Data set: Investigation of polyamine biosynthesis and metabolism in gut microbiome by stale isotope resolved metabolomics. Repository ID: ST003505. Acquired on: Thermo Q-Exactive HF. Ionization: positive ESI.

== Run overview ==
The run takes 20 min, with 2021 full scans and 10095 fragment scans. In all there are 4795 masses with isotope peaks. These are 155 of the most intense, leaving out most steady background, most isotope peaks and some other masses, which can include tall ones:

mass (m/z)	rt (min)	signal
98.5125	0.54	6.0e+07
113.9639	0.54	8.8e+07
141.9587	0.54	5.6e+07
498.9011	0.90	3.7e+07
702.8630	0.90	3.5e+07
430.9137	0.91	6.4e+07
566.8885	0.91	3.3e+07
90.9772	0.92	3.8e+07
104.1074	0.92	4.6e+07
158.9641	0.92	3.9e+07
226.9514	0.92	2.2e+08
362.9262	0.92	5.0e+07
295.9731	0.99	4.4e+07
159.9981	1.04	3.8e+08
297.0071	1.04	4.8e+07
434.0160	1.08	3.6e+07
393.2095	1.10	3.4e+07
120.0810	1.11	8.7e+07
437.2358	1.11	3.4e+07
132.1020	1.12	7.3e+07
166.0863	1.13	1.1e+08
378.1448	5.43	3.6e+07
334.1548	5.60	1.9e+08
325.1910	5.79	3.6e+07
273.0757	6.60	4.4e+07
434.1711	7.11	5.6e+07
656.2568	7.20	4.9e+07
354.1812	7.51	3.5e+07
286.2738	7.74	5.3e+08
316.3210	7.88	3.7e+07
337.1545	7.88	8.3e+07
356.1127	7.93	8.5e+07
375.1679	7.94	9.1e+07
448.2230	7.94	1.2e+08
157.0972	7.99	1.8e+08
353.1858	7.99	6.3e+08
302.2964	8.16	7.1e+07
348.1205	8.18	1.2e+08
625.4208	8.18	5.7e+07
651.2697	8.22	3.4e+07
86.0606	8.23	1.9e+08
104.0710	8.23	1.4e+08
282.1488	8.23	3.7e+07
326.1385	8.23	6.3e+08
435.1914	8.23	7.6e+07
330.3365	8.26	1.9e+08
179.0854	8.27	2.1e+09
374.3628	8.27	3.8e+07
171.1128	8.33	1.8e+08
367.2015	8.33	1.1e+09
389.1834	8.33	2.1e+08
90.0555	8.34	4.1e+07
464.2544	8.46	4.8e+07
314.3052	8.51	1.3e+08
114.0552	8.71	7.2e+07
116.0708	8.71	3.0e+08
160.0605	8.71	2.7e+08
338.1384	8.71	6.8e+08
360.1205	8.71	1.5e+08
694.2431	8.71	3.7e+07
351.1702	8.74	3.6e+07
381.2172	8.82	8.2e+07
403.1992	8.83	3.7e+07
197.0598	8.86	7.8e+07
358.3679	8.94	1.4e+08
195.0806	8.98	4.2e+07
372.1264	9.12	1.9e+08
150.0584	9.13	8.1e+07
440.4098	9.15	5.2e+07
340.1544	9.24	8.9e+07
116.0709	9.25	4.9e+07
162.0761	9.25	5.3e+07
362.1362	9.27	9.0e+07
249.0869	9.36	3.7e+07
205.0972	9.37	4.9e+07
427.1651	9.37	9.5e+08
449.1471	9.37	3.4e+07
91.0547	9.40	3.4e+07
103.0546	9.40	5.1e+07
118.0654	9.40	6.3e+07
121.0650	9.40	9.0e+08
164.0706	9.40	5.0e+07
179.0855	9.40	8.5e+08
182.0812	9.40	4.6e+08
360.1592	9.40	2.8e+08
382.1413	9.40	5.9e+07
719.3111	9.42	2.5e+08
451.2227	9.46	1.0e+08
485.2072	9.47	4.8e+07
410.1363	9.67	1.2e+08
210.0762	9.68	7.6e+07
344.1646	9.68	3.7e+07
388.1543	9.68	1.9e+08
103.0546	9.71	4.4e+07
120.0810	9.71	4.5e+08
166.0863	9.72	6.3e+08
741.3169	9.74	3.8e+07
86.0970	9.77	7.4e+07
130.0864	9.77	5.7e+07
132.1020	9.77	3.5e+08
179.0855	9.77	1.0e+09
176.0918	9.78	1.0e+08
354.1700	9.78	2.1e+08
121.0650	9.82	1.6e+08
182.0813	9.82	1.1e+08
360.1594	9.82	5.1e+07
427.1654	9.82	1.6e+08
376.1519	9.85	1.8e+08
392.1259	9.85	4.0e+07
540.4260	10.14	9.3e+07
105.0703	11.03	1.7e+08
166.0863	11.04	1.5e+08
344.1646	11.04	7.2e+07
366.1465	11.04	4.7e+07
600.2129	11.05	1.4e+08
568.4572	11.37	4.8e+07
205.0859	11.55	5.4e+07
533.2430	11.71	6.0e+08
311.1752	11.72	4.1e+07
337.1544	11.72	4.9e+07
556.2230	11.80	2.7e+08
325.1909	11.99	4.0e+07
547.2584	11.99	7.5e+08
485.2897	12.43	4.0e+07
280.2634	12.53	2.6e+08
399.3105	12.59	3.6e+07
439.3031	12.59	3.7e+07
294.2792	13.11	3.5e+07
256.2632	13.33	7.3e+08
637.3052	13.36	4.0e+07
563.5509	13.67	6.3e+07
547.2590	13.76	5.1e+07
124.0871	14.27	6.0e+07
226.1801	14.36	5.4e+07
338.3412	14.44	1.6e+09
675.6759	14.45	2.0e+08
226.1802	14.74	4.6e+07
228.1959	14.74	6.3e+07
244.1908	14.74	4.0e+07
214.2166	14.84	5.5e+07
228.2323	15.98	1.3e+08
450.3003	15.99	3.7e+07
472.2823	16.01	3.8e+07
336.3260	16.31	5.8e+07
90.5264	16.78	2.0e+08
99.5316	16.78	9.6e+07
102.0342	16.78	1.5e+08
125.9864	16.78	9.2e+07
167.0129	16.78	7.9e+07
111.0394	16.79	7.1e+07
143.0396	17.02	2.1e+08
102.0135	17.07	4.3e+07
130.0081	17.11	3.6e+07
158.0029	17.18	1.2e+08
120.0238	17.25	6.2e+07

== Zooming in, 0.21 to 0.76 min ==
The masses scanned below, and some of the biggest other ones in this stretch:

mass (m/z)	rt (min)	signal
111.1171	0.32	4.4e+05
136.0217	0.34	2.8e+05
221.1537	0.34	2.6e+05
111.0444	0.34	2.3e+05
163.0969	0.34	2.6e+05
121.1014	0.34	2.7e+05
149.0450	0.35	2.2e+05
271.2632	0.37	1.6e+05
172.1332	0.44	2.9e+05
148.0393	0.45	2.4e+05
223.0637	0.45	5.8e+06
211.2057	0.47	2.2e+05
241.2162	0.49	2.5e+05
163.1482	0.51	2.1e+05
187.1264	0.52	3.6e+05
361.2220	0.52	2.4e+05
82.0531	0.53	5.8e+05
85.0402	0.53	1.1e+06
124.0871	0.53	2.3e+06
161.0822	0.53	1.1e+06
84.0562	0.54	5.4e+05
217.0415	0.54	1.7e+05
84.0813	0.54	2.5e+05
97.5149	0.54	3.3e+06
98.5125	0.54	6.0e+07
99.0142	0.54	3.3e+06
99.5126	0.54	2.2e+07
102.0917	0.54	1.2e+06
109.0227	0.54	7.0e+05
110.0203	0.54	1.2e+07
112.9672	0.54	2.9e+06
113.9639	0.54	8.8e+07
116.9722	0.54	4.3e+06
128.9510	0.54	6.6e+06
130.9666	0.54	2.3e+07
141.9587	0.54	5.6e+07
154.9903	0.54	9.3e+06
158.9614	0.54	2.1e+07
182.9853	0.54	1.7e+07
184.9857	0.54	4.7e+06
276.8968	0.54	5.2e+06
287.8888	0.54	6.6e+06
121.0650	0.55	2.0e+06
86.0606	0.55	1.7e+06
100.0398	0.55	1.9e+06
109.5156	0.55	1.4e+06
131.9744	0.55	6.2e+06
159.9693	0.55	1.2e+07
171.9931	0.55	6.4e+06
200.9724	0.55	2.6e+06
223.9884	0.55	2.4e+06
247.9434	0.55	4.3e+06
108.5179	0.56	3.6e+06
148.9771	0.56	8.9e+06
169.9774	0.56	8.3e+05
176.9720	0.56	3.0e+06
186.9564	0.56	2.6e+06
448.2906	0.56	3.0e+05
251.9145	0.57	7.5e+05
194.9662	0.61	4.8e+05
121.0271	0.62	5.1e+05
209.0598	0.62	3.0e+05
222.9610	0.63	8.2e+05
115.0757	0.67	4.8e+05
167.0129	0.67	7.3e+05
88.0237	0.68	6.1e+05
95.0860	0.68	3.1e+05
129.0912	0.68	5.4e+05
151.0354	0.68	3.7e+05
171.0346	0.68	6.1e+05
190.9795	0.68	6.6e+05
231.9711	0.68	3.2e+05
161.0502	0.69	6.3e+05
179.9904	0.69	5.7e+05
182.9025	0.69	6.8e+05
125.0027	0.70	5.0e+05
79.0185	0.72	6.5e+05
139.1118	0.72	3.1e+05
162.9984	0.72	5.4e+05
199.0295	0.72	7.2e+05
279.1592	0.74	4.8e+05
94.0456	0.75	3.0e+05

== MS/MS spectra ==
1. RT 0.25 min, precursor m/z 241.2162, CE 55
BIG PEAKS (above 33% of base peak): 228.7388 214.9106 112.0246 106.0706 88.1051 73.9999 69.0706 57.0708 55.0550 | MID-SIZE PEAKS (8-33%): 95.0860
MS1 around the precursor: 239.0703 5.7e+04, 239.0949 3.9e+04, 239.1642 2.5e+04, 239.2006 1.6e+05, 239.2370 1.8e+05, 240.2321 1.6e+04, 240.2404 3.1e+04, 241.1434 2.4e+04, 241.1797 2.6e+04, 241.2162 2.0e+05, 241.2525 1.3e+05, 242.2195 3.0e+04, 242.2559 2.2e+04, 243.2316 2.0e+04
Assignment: Likely formula C15H28O2 ([M+H]+, ion C15H29O2+).
Peaks:
- m/z 55.0550 C4H7+
- m/z 57.0708 C4H9+
- m/z 69.0706 C5H9+
- m/z 95.0860 C7H11+
Possible structures for C15H28O2 [M+H]+ (probability):
- Cyclopentadecanolide, O=C1CCCCCCCCCCCCCCO1: 49%
- other: 51%

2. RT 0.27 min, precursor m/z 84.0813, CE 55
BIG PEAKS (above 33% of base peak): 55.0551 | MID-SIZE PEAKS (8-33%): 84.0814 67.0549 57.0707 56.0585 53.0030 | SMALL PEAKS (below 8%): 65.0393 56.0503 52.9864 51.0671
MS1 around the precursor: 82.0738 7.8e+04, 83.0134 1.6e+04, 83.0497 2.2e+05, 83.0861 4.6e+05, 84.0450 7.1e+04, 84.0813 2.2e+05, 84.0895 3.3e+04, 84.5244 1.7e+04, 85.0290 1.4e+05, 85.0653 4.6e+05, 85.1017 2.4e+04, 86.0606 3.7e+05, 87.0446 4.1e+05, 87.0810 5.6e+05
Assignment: The ion is C5H10N+.
Peaks:
- m/z 55.0551 C4H7+
- m/z 56.0503 C3H6N+
- m/z 57.0707 C4H9+
- m/z 67.0549 C5H7+
- m/z 84.0814 C5H10N+ (precursor)

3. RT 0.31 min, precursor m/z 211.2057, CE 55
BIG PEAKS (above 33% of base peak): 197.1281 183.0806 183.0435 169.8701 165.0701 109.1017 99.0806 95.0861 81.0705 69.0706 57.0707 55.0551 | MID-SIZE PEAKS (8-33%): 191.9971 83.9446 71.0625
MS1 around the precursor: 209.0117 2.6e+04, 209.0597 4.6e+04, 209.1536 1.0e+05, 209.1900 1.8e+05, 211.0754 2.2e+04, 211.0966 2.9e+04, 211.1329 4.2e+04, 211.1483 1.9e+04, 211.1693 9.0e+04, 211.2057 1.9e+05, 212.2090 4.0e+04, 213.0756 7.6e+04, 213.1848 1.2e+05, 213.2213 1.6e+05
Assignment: Tentative composition C14H27O+. The spectrum may be mixed.
Peaks:
- m/z 55.0551 C4H7+
- m/z 57.0707 C4H9+
- m/z 69.0706 C5H9+
- m/z 81.0705 C6H9+
- m/z 95.0861 C7H11+
- m/z 99.0806 C6H11O+
- m/z 109.1017 C8H13+
Possible structures for C14H26O [M+H]+ (probability):
- 7E-Tetradecen-2-one, CCCCCCC=CCCCCC(C)=O: 13%
- other: 87%

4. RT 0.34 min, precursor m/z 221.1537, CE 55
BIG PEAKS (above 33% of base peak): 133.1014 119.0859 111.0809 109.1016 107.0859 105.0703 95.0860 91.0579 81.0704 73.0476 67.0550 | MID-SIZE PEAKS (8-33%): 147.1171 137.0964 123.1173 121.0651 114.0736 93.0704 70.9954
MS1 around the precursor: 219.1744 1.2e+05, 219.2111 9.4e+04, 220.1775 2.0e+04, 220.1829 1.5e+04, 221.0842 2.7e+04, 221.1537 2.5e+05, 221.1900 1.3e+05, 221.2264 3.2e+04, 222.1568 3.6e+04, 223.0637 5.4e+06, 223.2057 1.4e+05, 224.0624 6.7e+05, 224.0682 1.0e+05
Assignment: The ion is C14H21O2+.
Peaks:
- m/z 67.0550 C5H7+
- m/z 81.0704 C6H9+
- m/z 93.0704 C7H9+
- m/z 95.0860 C7H11+
- m/z 105.0703 C8H9+
- m/z 107.0859 C8H11+
- m/z 109.1016 C8H13+
- m/z 111.0809 C7H11O+
- m/z 119.0859 C9H11+
- m/z 121.0651 C8H9O+
- m/z 123.1173 C9H15+
- m/z 133.1014 C10H13+
- m/z 137.0964 C9H13O+
- m/z 147.1171 C11H15+

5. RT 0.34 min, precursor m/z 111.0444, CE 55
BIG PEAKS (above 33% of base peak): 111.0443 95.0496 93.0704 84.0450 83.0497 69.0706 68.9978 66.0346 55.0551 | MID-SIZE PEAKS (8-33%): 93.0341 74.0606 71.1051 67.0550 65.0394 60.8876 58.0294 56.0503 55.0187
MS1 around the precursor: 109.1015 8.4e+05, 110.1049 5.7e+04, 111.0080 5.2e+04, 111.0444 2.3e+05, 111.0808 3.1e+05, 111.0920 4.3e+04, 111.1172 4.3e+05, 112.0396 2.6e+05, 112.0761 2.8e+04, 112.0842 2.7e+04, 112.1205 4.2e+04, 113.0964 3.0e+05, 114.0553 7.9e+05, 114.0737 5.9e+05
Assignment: Likely formula C6H6O2 ([M+H]+, ion C6H7O2+). The spectrum may be mixed.

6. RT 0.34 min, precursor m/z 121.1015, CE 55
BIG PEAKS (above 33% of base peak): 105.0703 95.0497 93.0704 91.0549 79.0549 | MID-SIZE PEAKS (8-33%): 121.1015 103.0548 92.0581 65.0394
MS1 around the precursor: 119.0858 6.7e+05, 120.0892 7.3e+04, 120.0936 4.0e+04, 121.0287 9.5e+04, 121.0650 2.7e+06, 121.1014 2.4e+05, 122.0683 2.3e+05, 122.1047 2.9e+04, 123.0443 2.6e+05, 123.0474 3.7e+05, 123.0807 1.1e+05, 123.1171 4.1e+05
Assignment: The ion is C9H13+.
Peaks:
- m/z 65.0394 C5H5+
- m/z 79.0549 C6H7+
- m/z 91.0549 C7H7+
- m/z 93.0704 C7H9+
- m/z 105.0703 C8H9+
- m/z 121.1015 C9H13+ (precursor)
Possible structures for C9H14O [M+H-H2O]+ (probability):
- 2-methylocta-3,5,7-trien-2-ol, C=CC=CC=CC(C)(C)O: 12%
- nona-3,5,7-trien-2-ol, CC=CC=CC=CC(C)O: 9%
- 2,6-dimethylhept-5-en-3-yn-2-ol, CC(C)=CC#CC(C)(C)O: 4%
- other: 75%

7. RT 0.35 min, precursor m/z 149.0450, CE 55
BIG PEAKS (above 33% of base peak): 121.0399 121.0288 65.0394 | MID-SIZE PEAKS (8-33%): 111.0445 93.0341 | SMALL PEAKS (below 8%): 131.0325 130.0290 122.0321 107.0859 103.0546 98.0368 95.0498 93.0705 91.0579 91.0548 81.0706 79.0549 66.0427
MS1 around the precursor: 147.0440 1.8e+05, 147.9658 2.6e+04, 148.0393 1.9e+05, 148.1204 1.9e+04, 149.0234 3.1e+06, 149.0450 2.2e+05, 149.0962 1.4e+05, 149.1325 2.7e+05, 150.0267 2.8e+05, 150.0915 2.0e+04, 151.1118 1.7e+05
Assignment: By mass alone: 121.0399 C6H5N2O+, 111.0445 C6H7O2+. The spectrum may be mixed.

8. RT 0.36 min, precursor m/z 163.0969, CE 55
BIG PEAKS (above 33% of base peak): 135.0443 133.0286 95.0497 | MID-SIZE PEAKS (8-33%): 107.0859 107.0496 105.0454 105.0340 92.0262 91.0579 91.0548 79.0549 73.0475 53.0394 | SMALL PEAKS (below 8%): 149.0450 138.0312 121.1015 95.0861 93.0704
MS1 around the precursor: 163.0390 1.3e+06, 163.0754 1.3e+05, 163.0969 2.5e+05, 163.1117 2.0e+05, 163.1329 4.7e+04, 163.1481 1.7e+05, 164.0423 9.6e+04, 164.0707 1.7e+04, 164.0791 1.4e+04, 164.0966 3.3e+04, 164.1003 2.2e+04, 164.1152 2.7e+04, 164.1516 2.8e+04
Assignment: By mass alone: 105.0454 C6H5N2+, 95.0861 C7H11+. The spectrum may be mixed.

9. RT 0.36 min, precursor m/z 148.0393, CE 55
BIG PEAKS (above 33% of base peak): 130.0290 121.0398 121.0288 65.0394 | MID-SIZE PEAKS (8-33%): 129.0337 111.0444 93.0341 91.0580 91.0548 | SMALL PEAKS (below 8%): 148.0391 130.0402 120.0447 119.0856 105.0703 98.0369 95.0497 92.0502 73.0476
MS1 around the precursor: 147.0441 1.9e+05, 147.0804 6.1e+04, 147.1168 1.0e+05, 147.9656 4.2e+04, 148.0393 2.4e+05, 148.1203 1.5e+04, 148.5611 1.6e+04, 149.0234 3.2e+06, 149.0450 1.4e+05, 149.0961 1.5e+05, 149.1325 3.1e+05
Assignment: Neutral losses: H2O to 130.0290, HCN to 121.0288. By mass alone: 93.0341 C6H5O+.

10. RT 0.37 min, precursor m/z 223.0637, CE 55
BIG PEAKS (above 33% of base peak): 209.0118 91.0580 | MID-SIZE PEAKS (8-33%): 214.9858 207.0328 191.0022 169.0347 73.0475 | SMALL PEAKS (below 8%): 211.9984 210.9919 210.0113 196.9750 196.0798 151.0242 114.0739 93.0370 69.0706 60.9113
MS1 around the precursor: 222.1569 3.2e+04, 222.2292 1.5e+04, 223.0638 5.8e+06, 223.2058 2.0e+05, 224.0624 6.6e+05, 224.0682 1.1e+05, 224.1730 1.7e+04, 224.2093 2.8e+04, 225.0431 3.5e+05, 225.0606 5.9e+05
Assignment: Likely metal adduct ion.

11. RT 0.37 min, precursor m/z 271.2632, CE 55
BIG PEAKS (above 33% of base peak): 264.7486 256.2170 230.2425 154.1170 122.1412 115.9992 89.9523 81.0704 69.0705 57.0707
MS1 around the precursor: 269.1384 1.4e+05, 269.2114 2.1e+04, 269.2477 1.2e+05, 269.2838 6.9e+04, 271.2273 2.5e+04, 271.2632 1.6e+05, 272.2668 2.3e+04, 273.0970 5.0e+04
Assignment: The ion is C17H35O2+. Some main peaks are unassigned, so the spectrum may be mixed.

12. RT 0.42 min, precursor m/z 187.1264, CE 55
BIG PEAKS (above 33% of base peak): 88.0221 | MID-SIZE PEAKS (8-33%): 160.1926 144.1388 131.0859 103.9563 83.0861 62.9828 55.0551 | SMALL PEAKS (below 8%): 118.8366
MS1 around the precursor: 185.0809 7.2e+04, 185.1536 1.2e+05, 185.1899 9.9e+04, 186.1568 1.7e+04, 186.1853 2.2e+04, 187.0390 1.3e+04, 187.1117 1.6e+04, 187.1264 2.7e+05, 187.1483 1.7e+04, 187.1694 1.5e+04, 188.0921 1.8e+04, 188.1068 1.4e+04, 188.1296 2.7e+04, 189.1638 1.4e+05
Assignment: Likely 3-cyclohexyl-1,1-dimethylthiourea, CN(C)C(=S)NC1CCCCC1 (C9H18N2S, [M+H]+).
Peaks:
- m/z 55.0551 C4H7+
- m/z 83.0861 C6H11+ from *C1CCCCC1
- m/z 88.0221 C3H6NS+
Possible structures for C9H18N2S [M+H]+ (probability):
- 3-cyclohexyl-1,1-dimethylthiourea, CN(C)C(=S)NC1CCCCC1: 74%
- other: 26%

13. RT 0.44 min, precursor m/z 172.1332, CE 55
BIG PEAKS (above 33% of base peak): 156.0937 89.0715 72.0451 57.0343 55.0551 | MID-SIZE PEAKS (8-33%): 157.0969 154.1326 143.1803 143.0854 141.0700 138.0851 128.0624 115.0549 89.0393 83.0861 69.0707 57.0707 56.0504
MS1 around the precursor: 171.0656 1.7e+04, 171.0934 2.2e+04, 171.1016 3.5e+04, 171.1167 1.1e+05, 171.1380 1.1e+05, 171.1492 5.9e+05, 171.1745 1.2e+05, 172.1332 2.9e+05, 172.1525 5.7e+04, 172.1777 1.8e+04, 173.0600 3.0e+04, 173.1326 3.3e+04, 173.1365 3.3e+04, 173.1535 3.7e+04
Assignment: Likely formula C9H17NO2 ([M+H]+, ion C9H18NO2+).
Peaks:
- m/z 55.0551 C4H7+
- m/z 56.0504 C3H6N+
- m/z 57.0343 C3H5O+
- m/z 57.0707 C4H9+
- m/z 69.0707 C5H9+
- m/z 72.0451 C3H6NO+
- m/z 83.0861 C6H11+
- m/z 89.0393 C7H5+

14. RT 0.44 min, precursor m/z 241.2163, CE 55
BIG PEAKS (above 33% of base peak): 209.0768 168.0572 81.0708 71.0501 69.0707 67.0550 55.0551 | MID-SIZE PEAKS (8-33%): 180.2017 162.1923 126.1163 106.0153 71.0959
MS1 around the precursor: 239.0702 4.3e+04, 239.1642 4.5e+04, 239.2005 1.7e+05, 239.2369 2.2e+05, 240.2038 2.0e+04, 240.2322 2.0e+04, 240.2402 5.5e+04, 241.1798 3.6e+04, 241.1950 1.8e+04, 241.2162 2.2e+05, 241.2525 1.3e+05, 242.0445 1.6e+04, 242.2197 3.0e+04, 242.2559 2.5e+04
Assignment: The ion is C15H29O2+.
Peaks:
- m/z 55.0551 C4H7+
- m/z 67.0550 C5H7+
- m/z 69.0707 C5H9+
- m/z 71.0501 C4H7O+
- m/z 81.0708 C6H9+
Possible structures for C15H28O2 [M+H]+ (probability):
- Cyclopentadecanolide, O=C1CCCCCCCCCCCCCCO1: 19%
- tridec-10-en-2-yl acetate, CCC=CCCCCCCCC(C)OC(C)=O: 4%
- other: 77%

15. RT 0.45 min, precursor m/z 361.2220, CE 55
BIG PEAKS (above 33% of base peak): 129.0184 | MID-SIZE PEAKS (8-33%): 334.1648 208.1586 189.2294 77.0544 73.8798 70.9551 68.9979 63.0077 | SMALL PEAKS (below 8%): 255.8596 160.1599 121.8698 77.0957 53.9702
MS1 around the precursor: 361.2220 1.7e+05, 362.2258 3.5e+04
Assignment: [M+H]+ of C18H32O7; probably Tributyl citrate, CCCCOC(=O)CC(O)(CC(=O)OCCCC)C(=O)OCCCC or a near isomer. Likely class: Carboxylic acids and derivatives.
Peaks:
- m/z 63.0077 CH3O3+
- m/z 68.9979 C3HO2+
- m/z 129.0184 C5H5O4+
Possible structures for C18H32O7 [M+H]+ (probability):
- Tributyl citrate, CCCCOC(=O)CC(O)(CC(=O)OCCCC)C(=O)OCCCC: 39%
- tris(2-methylpropyl) 2-hydroxypropane-1,2,3-tricarboxylate, CC(C)COC(=O)CC(O)(CC(=O)OCC(C)C)C(=O)OCC(C)C: 10%
- CCCCCOC(=O)CC(O)(CC(=O)OCCCCC)C(=O)OCC: 5%
- CCCCCOC(=O)CC(O)(CC(=O)OCC)C(=O)OCCCCC: 5%
- other: 41%

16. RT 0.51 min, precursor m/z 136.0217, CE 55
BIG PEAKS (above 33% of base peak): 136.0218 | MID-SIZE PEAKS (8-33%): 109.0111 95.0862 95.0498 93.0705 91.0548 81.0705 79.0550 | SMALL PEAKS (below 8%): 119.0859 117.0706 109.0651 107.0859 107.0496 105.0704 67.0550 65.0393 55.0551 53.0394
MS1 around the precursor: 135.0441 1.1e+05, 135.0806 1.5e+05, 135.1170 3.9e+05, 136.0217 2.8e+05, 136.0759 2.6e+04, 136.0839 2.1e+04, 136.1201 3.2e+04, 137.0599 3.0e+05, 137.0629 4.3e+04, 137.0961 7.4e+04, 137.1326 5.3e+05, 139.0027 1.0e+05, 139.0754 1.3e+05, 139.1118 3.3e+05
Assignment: Tentative composition C7H6NS+.

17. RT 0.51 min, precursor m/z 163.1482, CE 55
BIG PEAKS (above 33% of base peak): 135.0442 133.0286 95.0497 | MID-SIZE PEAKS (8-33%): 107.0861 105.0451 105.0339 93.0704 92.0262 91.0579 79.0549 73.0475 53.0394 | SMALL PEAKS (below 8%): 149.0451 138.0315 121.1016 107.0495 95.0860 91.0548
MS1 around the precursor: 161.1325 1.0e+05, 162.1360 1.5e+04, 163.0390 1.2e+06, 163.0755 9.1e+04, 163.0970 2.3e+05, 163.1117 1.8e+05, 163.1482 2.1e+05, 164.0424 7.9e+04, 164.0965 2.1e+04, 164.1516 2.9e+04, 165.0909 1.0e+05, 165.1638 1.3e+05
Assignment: Tentative composition C12H19+. The call may need more than this one scan. Some main peaks are unassigned, so the spectrum may be mixed. The spectrum may be mixed.

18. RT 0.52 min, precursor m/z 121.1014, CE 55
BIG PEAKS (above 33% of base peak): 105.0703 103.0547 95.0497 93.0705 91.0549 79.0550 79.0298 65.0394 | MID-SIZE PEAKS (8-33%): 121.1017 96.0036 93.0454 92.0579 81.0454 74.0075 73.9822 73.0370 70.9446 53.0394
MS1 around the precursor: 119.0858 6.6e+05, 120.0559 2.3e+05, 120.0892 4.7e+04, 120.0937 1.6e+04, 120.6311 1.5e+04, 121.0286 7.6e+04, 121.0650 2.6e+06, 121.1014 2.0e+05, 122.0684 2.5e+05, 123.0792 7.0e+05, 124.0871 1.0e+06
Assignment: The ion is C9H13+. This scan alone may not settle the call. The spectrum may be mixed.
Peaks:
- m/z 53.0394 C4H5+
- m/z 65.0394 C5H5+
- m/z 79.0550 C6H7+
- m/z 91.0549 C7H7+
- m/z 93.0705 C7H9+
- m/z 105.0703 C8H9+
- m/z 121.1017 C9H13+ (precursor)
Possible structures for C9H14O [M+H-H2O]+ (probability):
- 2-methylocta-3,5,7-trien-2-ol, C=CC=CC=CC(C)(C)O: 12%
- nona-3,5,7-trien-2-ol, CC=CC=CC=CC(C)O: 8%
- 2,6-dimethylhept-5-en-3-yn-2-ol, CC(C)=CC#CC(C)(C)O: 4%
- other: 76%

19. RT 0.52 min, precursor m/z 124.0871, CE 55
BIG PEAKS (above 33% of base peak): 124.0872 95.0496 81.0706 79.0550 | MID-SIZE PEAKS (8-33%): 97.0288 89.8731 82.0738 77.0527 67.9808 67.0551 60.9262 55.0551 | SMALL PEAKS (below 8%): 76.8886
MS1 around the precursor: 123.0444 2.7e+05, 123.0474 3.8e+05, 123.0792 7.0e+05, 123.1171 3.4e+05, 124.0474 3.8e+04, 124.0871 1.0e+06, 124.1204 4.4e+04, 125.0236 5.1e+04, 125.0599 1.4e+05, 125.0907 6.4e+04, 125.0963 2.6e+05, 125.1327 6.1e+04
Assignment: Likely formula C6H9N3 ([M+H]+, ion C6H10N3+).

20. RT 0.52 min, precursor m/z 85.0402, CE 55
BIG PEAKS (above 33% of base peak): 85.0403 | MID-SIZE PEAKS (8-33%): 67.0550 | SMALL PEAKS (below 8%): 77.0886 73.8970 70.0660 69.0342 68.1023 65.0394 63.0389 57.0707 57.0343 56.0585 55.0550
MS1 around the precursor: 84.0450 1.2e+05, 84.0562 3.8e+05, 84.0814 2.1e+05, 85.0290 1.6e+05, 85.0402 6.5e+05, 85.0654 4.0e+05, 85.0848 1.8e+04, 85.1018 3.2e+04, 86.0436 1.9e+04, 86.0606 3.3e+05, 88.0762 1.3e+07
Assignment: Not annotated.

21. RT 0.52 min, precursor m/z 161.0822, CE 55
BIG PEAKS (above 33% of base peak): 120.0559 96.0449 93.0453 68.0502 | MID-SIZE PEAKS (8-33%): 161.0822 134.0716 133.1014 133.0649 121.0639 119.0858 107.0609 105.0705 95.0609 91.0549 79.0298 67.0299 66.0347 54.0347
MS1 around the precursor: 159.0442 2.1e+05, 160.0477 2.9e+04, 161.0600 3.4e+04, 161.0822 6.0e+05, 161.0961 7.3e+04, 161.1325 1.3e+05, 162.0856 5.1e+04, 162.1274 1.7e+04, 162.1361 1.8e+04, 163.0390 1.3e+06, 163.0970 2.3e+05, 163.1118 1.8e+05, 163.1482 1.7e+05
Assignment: The ion is C8H9N4+.
Peaks:
- m/z 54.0347 C3H4N+
- m/z 66.0347 C4H4N+
- m/z 67.0299 C3H3N2+
- m/z 68.0502 C4H6N+
- m/z 79.0298 C4H3N2+
- m/z 93.0453 C5H5N2+
- m/z 95.0609 C5H7N2+
- m/z 107.0609 C6H7N2+
- m/z 120.0559 C6H6N3+
- m/z 121.0639 C6H7N3+•
- m/z 133.0649 C7H7N3+•
- m/z 134.0716 C7H8N3+
- m/z 161.0822 C8H9N4+ (precursor)

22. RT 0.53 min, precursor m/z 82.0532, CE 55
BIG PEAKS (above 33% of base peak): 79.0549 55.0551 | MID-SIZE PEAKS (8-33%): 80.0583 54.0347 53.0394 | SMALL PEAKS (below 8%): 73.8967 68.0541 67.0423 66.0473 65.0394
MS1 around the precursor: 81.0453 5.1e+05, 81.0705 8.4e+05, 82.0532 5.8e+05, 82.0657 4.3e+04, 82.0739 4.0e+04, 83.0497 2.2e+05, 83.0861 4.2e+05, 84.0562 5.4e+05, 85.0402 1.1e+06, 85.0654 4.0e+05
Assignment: No confident match or formula.

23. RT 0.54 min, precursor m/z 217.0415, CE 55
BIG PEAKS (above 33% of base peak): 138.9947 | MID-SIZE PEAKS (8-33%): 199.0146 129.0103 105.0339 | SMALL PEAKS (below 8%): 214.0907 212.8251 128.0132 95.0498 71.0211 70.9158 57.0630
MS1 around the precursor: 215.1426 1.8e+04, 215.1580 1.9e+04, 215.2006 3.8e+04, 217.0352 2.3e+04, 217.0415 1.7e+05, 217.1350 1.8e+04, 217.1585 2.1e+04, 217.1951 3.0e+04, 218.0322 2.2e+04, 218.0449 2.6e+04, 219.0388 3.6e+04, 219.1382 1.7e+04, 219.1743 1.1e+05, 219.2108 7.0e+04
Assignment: Likely formula C13H9ClO ([M+H]+, ion C13H10ClO+).
Peaks:
- m/z 95.0498 C6H7O+
- m/z 105.0339 C7H5O+
- m/z 129.0103 C6H6ClO+
- m/z 138.9947 C7H4ClO+
Possible structures for C13H9ClO [M+H]+ (probability):
- 4-Chlorobenzophenone, O=C(c1ccccc1)c1ccc(Cl)cc1: 27%
- (3-chlorophenyl)-phenylmethanone, O=C(c1ccccc1)c1cccc(Cl)c1: 10%
- 2-Chlorobenzophenone, O=C(c1ccccc1)c1ccccc1Cl: 9%
- other: 54%

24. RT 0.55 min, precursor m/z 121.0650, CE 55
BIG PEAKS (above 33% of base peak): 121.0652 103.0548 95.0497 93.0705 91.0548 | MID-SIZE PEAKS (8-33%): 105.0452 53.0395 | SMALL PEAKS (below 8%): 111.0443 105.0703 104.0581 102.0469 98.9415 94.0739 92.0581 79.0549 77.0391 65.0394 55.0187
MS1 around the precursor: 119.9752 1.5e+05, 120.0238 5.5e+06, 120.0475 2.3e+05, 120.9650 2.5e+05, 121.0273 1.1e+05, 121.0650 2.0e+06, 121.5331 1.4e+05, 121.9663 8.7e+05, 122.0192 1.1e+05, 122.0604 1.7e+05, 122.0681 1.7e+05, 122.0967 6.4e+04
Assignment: The ion is C8H9O+.
Peaks:
- m/z 53.0395 C4H5+
- m/z 91.0548 C7H7+
- m/z 93.0705 C7H9+
- m/z 95.0497 C6H7O+
- m/z 103.0548 C8H7+
- m/z 121.0652 C8H9O+ (precursor)

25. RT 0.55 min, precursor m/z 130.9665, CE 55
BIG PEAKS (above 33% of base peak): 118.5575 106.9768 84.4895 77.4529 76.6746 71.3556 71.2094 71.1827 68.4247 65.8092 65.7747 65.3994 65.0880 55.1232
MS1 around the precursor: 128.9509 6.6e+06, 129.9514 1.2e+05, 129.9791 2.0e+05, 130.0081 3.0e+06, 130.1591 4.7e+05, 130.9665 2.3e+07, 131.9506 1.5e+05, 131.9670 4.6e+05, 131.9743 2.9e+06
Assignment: Likely inorganic or metal-containing ion. This scan alone may not settle the call.

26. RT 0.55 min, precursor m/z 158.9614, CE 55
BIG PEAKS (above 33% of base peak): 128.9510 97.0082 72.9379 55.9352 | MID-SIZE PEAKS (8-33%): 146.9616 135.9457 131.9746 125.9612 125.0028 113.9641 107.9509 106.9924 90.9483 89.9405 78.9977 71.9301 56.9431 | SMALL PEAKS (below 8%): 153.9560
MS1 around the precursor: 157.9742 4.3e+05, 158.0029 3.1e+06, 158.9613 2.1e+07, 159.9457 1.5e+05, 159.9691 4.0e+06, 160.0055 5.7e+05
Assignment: Likely salt cluster ion.

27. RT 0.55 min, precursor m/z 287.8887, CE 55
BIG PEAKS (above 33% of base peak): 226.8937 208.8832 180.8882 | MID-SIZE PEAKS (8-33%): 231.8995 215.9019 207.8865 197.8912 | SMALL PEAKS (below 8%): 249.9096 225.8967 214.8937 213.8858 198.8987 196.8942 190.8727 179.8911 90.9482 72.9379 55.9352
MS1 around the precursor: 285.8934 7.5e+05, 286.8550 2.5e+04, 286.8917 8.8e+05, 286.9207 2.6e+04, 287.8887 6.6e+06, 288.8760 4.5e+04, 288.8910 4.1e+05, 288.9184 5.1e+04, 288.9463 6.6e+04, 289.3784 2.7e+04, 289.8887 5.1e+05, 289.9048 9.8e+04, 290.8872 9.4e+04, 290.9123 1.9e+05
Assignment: Likely inorganic or metal-containing ion.

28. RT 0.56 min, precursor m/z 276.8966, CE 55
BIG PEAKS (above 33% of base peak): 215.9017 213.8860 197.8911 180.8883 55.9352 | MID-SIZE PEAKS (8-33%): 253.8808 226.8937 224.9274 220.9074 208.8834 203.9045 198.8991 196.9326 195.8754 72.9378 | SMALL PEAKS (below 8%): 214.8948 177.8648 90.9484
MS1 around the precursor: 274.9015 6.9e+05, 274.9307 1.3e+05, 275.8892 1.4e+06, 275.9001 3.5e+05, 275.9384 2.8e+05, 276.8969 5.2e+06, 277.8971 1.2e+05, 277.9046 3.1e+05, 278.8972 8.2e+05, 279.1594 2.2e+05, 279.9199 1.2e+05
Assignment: Likely inorganic or metal-containing ion.

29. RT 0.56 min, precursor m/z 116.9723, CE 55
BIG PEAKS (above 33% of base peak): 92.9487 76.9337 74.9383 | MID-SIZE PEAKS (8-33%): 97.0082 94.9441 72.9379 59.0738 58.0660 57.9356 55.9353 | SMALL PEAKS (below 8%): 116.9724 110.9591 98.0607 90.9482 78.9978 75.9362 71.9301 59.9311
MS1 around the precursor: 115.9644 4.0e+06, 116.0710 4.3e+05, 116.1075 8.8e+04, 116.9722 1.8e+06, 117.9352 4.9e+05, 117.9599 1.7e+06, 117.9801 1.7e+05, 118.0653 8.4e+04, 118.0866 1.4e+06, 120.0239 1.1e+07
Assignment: Likely inorganic or metal-containing ion.

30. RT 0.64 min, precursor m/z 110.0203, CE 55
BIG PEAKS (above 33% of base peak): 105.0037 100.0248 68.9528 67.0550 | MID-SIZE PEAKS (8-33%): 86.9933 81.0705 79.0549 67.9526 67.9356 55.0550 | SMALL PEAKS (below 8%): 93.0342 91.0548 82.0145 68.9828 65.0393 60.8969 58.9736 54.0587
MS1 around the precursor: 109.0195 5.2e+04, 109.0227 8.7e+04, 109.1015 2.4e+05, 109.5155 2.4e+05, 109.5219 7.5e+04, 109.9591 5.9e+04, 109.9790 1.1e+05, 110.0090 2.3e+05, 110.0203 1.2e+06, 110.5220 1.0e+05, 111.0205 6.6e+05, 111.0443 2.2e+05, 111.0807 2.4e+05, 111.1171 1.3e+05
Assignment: By mass alone: 65.0393 C5H5+.

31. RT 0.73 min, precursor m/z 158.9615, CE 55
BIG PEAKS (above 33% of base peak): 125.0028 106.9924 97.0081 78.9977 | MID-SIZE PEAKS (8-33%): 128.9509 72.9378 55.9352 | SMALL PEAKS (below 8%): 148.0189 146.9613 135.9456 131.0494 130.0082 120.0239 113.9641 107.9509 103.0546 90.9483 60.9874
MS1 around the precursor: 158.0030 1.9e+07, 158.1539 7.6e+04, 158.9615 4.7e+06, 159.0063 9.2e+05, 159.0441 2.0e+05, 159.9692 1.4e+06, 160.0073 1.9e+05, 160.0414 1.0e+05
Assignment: Likely salt cluster ion. This scan alone may not settle the call.

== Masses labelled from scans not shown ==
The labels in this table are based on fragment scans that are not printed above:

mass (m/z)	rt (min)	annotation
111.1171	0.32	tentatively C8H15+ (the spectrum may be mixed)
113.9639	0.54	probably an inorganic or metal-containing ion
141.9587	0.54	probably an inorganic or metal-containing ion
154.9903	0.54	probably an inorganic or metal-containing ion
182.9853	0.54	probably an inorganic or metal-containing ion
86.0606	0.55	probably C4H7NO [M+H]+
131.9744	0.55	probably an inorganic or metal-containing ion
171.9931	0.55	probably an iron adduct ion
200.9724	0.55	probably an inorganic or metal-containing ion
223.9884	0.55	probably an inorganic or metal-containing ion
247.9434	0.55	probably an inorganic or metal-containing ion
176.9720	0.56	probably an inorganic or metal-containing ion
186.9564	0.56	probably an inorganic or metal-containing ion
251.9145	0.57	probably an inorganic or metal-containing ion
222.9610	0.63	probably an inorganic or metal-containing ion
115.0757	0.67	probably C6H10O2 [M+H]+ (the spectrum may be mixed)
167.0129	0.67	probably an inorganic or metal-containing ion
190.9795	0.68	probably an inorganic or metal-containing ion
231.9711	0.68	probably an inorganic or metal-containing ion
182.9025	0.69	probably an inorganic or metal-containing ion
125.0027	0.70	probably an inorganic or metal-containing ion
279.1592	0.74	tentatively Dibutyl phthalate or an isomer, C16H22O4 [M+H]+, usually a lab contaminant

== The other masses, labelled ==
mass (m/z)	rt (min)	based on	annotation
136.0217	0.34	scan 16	tentatively C7H6NS+
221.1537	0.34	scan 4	C14H21O2+
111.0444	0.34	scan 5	probably C6H6O2 [M+H]+ (the spectrum may be mixed)
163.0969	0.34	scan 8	unassigned
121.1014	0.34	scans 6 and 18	C9H13+
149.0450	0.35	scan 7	unassigned
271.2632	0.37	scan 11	probably C17H35O2+ (the spectrum may be mixed)
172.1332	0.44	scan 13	probably C9H17NO2 [M+H]+
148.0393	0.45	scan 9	unassigned
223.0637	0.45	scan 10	probably a metal adduct ion
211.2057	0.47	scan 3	tentatively C14H27O+ (the spectrum may be mixed)
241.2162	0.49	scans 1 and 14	probably C15H28O2 [M+H]+
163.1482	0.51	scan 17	tentatively C12H19+ (the spectrum may be mixed)
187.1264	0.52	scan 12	likely 3-cyclohexyl-1,1-dimethylthiourea, C9H18N2S [M+H]+
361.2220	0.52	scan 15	likely Tributyl citrate or an isomer, C18H32O7 [M+H]+, usually a lab contaminant
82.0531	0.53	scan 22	unassigned
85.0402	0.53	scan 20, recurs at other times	unassigned (perhaps background, or a peak's tail)
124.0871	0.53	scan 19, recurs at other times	probably C6H9N3 [M+H]+ (perhaps background, or a peak's tail)
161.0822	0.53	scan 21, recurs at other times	C8H9N4+ (perhaps background, or a peak's tail)
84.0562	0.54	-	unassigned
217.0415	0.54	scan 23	probably C13H9ClO [M+H]+
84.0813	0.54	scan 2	C5H10N+
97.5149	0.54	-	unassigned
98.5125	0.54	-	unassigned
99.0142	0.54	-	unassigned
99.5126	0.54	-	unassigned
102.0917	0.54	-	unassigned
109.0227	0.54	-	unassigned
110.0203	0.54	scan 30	unassigned
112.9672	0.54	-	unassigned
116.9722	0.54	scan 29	probably an inorganic or metal-containing ion
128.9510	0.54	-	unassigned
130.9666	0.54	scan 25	probably an inorganic or metal-containing ion
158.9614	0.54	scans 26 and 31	probably a salt cluster ion
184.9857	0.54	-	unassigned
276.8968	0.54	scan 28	probably an inorganic or metal-containing ion
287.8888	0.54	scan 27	probably an inorganic or metal-containing ion
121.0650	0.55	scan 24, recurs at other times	C8H9O+ (perhaps background, or a peak's tail)
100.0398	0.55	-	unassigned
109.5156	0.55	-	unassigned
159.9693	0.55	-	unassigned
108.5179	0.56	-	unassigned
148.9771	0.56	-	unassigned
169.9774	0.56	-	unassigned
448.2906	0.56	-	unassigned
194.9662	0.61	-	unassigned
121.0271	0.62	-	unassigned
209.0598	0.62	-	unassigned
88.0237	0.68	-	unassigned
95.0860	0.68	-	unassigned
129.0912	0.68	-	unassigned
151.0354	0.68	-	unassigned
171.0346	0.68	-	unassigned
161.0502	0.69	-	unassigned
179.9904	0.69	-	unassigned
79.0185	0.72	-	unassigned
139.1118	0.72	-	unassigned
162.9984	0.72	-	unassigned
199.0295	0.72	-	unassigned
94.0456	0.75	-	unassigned